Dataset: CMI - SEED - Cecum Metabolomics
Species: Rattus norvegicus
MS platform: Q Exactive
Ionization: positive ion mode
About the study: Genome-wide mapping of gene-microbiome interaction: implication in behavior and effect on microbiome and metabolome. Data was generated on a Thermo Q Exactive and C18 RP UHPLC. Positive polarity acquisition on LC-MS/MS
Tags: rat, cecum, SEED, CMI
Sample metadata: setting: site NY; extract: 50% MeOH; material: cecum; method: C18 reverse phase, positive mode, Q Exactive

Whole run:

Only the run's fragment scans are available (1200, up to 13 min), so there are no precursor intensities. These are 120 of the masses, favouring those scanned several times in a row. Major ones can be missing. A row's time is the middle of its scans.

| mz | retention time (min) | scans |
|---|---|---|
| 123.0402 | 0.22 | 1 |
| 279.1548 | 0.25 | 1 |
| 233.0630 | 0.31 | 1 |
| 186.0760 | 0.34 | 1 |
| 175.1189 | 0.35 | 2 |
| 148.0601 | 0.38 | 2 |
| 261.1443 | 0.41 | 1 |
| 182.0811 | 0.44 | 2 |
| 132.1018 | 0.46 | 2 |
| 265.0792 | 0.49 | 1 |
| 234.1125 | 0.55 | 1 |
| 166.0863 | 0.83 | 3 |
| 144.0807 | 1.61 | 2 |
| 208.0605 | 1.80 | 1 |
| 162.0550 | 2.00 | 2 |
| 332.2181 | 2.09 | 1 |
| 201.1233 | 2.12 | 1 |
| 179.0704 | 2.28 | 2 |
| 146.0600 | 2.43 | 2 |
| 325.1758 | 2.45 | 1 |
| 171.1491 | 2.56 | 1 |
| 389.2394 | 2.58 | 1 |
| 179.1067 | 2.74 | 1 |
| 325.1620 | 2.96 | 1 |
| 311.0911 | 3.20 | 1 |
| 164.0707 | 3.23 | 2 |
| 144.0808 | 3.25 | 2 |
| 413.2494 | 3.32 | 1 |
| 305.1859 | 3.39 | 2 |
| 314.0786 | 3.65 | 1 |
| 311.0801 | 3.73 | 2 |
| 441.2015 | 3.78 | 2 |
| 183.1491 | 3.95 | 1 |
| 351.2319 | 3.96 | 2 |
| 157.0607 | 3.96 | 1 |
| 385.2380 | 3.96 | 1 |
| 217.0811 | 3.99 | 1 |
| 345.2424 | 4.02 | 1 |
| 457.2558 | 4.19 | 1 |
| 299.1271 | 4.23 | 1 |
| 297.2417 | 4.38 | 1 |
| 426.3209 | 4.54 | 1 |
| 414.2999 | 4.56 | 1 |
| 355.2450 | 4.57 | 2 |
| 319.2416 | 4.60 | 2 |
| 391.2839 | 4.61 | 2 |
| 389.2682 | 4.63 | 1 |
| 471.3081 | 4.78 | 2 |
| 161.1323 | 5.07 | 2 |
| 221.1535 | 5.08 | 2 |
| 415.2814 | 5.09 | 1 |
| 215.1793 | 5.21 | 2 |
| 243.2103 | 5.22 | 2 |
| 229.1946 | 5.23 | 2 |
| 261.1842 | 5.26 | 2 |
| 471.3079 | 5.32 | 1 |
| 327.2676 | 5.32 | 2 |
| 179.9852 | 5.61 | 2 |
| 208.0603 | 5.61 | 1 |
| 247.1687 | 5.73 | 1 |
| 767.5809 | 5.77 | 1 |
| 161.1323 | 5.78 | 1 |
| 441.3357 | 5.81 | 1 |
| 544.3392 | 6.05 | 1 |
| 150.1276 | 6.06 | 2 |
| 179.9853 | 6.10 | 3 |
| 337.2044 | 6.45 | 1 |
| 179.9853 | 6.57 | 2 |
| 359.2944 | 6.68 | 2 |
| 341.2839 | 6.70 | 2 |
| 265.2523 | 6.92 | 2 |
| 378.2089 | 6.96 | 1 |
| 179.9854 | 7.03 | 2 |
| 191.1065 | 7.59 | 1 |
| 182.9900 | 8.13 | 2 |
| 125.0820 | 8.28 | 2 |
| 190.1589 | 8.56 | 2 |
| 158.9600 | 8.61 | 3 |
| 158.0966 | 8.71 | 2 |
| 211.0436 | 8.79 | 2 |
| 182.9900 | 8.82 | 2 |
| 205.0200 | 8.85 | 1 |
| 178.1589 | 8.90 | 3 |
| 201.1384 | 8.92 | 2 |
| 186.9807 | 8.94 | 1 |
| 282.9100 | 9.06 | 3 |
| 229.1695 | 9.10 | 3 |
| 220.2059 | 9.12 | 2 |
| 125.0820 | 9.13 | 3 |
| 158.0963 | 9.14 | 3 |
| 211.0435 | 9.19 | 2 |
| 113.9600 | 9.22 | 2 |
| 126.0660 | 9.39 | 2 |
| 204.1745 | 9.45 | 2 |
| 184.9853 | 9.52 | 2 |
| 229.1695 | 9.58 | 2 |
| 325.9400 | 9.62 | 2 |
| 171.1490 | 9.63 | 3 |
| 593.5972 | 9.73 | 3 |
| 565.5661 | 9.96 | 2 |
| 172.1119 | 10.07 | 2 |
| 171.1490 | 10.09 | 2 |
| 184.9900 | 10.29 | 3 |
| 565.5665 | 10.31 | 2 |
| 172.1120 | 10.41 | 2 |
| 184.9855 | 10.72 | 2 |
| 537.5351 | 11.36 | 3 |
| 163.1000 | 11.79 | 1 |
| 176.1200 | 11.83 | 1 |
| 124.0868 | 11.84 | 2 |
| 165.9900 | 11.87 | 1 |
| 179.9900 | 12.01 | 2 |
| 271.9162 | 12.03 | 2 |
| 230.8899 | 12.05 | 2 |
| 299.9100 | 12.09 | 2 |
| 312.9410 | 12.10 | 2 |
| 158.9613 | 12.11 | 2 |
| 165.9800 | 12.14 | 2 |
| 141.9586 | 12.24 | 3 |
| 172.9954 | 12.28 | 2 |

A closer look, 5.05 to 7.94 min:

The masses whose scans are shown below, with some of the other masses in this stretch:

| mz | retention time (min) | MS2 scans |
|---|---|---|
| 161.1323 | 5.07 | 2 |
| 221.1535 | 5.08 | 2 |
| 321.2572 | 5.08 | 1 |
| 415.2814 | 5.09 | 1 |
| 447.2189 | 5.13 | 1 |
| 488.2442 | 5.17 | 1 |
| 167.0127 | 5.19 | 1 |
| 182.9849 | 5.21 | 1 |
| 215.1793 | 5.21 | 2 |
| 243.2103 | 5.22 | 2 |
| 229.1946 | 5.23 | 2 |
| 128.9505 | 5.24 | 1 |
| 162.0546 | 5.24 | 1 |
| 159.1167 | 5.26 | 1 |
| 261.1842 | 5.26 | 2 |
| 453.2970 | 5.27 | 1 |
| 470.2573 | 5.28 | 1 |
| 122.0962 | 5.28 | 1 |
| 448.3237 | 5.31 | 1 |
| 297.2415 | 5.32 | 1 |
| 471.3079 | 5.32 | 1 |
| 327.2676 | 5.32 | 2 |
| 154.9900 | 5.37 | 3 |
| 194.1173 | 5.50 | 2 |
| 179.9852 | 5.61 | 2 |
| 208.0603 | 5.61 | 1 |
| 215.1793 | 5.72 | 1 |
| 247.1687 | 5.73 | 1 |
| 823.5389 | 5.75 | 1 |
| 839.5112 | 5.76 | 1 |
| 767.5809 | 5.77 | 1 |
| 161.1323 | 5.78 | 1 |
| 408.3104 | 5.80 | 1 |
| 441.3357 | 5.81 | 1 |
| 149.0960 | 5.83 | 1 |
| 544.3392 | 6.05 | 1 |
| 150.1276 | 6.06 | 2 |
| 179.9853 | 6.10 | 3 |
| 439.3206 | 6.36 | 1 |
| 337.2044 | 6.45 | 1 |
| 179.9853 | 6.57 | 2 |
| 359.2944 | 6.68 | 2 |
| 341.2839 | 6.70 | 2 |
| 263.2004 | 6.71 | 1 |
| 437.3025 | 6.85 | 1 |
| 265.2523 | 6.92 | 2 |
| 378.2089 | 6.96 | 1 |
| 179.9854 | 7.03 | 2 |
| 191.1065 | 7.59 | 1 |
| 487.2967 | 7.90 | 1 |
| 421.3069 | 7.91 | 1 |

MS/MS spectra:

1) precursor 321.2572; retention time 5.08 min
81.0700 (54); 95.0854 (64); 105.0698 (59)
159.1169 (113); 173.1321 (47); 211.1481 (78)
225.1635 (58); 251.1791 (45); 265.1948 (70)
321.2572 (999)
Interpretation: Ion formula probably C24H33+. This scan alone may not settle the call. Estimated probability 0.85.
Structure candidates for C24H36O2 [M+H-2H2O]+, most likely first:
- CC12CCC(O)CC1=CC(O)C1C2CCC2(C)C(C3=CCCC3)CCC12 26%
- CC#CC(C)(O)C1CCC2C3CC=C4CC(O)CCC4(C)C3CCC21C 5%
- CC12CCC(C3=CCCC3)CC1=CC(O)C1C2CCC2(C)C(O)CCC12 5%
- C=CCC1(O)CC2C3CC=C4CC(O)CCC4(C)C3CCC2(C)C1=CC 3%
- other 61%
Peak formulas, by exact mass:
- 81.0700: C6H9+
- 95.0854: C7H11+
- 105.0698: C8H9+
- 159.1169: C12H15+ loss of C12H18
- 173.1321: C13H17+ loss of C11H16
- 211.1481: C16H19+ loss of C8H14
- 225.1635: C17H21+ loss of C7H12
- 251.1791: C19H23+ loss of C5H10
- 265.1948: C20H25+ loss of C4H8
- 321.2572: C24H33+ (precursor)

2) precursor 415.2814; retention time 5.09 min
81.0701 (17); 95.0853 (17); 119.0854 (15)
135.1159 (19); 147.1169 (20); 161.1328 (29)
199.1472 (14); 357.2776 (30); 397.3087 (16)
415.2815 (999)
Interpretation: Tentatively Deoxycholic acid, CC(CCC(=O)O)C1CCC2C3CCC4CC(O)CCC4(C)C3CC(O)C12C (C24H40O4, [M+Na]+). Estimated probability 0.61. Likely class: Steroids and steroid derivatives.
Structure candidates for C24H40O4 [M+Na]+, most likely first:
- Deoxycholic acid, CC(CCC(=O)O)C1CCC2C3CCC4CC(O)CCC4(C)C3CC(O)C12C 61%
- 11beta,12beta-Dihydroxy-5beta-cholan-24-oic Acid, CC(CCC(=O)O)C1CCC2C3CCC4CCCCC4(C)C3C(O)C(O)C12C 5%
- CC(CCC(=O)O)C1CCC2C3CCC4CC(O)CCC4(C)C3C(O)CC12C 5%
- CC(CCC(=O)O)C1CC(O)C2C3CCC4CC(O)CCC4(C)C3CCC12C 5%
- Avideoxycholic acid, CC(CCC(=O)O)C1C(O)CC2C3CCC4CC(O)CCC4(C)C3CCC21C 5%
- other 19%
Peak formulas, by exact mass:
- 81.0701: C6H9+
- 95.0853: C7H11+
- 119.0854: C9H11+
- 135.1159: C10H15+
- 147.1169: C11H15+
- 161.1328: C12H17+
- 199.1472: C15H19+
- 357.2776: C24H37O2+
- 415.2815: C24H40NaO4+ (precursor)

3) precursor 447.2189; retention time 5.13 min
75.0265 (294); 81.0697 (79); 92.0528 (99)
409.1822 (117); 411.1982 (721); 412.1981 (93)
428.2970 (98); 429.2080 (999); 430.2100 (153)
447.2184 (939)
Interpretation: Mass differences fit H2O to 429.2080, 2 H2O to 411.1982. By mass alone: 81.0697 C6H9+. Formula candidates: C25H35O5S+, score 0.25.

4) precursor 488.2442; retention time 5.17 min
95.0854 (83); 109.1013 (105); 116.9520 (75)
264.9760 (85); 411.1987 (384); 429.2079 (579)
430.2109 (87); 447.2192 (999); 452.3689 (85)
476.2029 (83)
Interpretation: By mass alone: 109.1013 C8H13+, 95.0854 C7H11+.

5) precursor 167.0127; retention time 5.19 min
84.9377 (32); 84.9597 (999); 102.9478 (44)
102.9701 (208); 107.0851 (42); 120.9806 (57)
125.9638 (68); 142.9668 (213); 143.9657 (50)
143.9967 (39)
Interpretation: Reads as inorganic or metal-containing ion. Estimated probability 0.80.

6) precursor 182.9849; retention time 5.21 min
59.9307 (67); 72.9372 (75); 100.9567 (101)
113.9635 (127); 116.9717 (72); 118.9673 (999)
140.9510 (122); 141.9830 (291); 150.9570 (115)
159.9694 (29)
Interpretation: Reads as inorganic or metal-containing ion. Estimated probability 0.80.

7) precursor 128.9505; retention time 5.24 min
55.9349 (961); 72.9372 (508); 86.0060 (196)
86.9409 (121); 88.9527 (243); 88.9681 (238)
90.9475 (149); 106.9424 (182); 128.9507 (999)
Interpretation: Reads as inorganic or metal-containing ion. Estimated probability 0.80.

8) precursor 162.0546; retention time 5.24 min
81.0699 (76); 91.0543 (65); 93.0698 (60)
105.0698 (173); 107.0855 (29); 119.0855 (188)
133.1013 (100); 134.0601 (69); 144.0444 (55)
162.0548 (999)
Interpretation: C9H8NO2+; most likely C9H7NO2 as [M+H]+. No structure assigned.

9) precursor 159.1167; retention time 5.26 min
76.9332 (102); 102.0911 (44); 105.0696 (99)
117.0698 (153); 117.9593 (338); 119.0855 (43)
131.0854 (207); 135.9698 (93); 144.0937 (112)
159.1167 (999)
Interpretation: C12H15+; most likely C12H16O as [M+H-H2O]+. No structure assigned. This scan alone may not settle the call. Estimated probability 0.73.
Structure candidates for C12H16O [M+H-H2O]+, most likely first:
- 1,6-dimethyl-3,4-dihydro-2H-naphthalen-1-ol, Cc1ccc2c(c1)CCCC2(C)O 8%
- 4,6-dimethyl-1,2,3,4-tetrahydronaphthalen-1-ol, Cc1ccc2c(c1)C(C)CCC2O 8%
- 2,2,4-trimethyl-1,3-dihydroinden-1-ol, Cc1cccc2c1CC(C)(C)C2O 4%
- 2,2,6-trimethyl-1,3-dihydroinden-1-ol, Cc1ccc2c(c1)C(O)C(C)(C)C2 3%
- other 77%
Peak formulas, by exact mass:
- 105.0696: C8H9+ loss of C4H6
- 117.0698: C9H9+ loss of C3H6
- 119.0855: C9H11+ loss of C3H4
- 131.0854: C10H11+ loss of C2H4
- 144.0937: C11H12+•
- 159.1167: C12H15+ (precursor)

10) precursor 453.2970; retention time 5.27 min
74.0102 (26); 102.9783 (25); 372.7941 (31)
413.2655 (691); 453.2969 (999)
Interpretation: Ion formula probably C27H42NaO4+. This ion alone may not settle the call. Estimated probability 0.76.
Peak formulas, by exact mass:
- 413.2655: C24H38NaO4+ loss of C3H4
- 453.2969: C27H42NaO4+ (precursor)

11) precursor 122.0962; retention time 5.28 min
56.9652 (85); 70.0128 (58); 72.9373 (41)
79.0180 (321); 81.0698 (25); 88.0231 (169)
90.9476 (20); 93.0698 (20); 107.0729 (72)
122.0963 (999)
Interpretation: C8H12N+; most likely C8H11N as [M+H]+. No structure assigned.

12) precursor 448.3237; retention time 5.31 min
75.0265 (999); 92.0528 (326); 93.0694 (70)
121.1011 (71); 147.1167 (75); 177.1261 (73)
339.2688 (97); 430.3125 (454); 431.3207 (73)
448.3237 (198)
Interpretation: Ion formula probably C27H46NO2S+. Estimated probability 0.58.
Structure candidates for C27H47NO3S [M+H-H2O]+, most likely first:
- CSCCNC(=O)CCC(C)C1CCC2C3C(O)CC4CC(O)CCC4(C)C3CCC12C 41%
- CSCCNC(=O)CCC(C)C1CCC2C3CCC4CC(O)CCC4(C)C3CC(O)C12C 5%
- other 54%
Peak formulas, by exact mass:
- 75.0265: C3H7S+
- 92.0528: C3H10NS+
- 93.0694: C7H9+
- 121.1011: C9H13+
- 147.1167: C11H15+
- 339.2688: C24H35O+
- 430.3125: C27H44NOS+ loss of H2O
- 448.3237: C27H46NO2S+ (precursor)

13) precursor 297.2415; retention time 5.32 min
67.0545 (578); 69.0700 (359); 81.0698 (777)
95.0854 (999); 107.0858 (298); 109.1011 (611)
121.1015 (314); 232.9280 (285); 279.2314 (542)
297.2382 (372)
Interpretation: Tentatively the lipid FA 18:1;O2 (C18H34O4, [M+H-H2O]+). Estimated probability 0.55.
Peak formulas, by exact mass:
- 67.0545: C5H7+
- 69.0700: C5H9+
- 81.0698: C6H9+
- 95.0854: C7H11+
- 107.0858: C8H11+ loss of C10H22O3
- 109.1011: C8H13+ loss of C10H20O3
- 121.1015: C9H13+ loss of C9H20O3
- 279.2314: C18H31O2+ loss of H2O

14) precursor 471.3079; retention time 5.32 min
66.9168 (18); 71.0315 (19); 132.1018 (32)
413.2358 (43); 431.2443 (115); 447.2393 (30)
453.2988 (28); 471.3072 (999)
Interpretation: Ion formula probably C27H44NaO5+. This scan alone may not settle the call.

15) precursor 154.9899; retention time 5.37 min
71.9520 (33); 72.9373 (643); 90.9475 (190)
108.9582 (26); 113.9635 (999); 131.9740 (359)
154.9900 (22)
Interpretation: Reads as inorganic or metal-containing ion. Estimated probability 0.80.

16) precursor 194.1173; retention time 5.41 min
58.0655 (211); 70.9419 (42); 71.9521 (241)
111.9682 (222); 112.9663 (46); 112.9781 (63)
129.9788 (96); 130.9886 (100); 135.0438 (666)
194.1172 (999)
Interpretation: C11H16NO2+; most likely C11H16NO2 as [M]+. No structure assigned. Estimated probability 0.81.
Structure candidates for C11H16NO2 [M]+, most likely first:
- (4-carboxyphenyl)methyl-trimethylazanium, C[N+](C)(C)Cc1ccc(C(=O)O)cc1 48%
- (3-carboxyphenyl)methyl-trimethylazanium, C[N+](C)(C)Cc1cccc(C(=O)O)c1 3%
- other 49%
Peak formulas, by exact mass:
- 58.0655: C3H8N+ loss of C8H8O2
- 135.0438: C8H7O2+ loss of C3H9N
- 194.1172: C11H16NO2+ (precursor)

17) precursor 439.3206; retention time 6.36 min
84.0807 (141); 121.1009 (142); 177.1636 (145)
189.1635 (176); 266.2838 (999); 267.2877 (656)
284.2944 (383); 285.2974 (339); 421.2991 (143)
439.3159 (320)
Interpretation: By mass alone: 121.1009 C9H13+, 84.0807 C5H10N+.

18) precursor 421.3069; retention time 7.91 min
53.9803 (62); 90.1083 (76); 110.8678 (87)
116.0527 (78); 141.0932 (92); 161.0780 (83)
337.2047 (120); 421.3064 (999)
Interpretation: Ion formula probably C24H46KO3+. This ion alone may not settle the call.

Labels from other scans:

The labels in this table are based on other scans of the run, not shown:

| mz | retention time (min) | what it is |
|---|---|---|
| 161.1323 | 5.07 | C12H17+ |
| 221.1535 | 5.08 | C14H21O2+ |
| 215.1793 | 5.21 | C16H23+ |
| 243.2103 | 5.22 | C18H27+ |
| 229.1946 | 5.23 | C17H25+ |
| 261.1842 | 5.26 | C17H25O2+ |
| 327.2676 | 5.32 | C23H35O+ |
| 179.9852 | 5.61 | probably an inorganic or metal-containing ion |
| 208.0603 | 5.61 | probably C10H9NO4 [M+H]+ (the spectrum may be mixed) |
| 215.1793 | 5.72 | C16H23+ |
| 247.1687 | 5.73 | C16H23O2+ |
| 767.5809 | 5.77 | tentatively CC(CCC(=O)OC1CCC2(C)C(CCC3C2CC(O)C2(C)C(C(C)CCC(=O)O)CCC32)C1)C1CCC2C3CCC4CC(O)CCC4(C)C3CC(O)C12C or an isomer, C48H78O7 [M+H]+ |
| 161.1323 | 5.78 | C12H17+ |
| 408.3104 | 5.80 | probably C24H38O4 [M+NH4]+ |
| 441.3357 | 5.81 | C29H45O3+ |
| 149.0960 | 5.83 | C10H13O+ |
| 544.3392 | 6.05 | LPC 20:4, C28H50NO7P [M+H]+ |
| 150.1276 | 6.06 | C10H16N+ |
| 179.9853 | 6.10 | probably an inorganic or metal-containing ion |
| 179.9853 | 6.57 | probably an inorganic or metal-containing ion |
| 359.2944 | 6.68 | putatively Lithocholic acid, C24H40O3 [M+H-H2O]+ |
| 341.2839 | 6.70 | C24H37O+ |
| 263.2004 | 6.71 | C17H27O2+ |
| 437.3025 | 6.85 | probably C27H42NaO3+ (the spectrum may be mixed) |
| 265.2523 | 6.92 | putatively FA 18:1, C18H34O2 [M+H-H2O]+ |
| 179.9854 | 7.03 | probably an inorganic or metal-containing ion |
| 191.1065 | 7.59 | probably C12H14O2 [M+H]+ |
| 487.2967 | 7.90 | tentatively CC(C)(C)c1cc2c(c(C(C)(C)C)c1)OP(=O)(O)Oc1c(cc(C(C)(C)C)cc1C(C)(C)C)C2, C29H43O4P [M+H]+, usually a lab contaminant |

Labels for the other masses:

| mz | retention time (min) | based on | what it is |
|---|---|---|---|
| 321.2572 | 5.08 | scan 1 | tentatively C24H33+ |
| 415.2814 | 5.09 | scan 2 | tentatively Deoxycholic acid, C24H40O4 [M+Na]+ |
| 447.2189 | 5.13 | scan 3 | unknown |
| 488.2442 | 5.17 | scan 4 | unknown |
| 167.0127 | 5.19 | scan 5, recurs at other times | probably an inorganic or metal-containing ion (perhaps background, or a peak's tail) |
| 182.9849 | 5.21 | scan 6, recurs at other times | probably an inorganic or metal-containing ion (perhaps background, or a peak's tail) |
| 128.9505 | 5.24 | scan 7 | probably an inorganic or metal-containing ion |
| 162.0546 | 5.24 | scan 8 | probably C9H7NO2 [M+H]+ |
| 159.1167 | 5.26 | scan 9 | probably C12H16O [M+H-H2O]+ |
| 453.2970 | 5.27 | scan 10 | tentatively C27H42NaO4+ |
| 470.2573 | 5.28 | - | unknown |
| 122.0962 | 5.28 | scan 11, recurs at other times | probably C8H11N [M+H]+ (perhaps background, or a peak's tail) |
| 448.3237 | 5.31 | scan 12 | tentatively C27H46NO2S+ |
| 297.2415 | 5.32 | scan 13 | tentatively FA 18:1;O2, C18H34O4 [M+H-H2O]+ |
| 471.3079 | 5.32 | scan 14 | tentatively C27H44NaO5+ |
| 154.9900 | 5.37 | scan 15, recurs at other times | probably an inorganic or metal-containing ion (perhaps background, or a peak's tail) |
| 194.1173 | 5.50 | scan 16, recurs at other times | probably C11H16NO2 [M]+ (perhaps background, or a peak's tail) |
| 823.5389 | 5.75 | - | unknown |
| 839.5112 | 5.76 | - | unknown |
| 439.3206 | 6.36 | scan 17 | unknown |
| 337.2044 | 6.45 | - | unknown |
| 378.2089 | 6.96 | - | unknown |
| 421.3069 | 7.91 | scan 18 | tentatively C24H46KO3+ |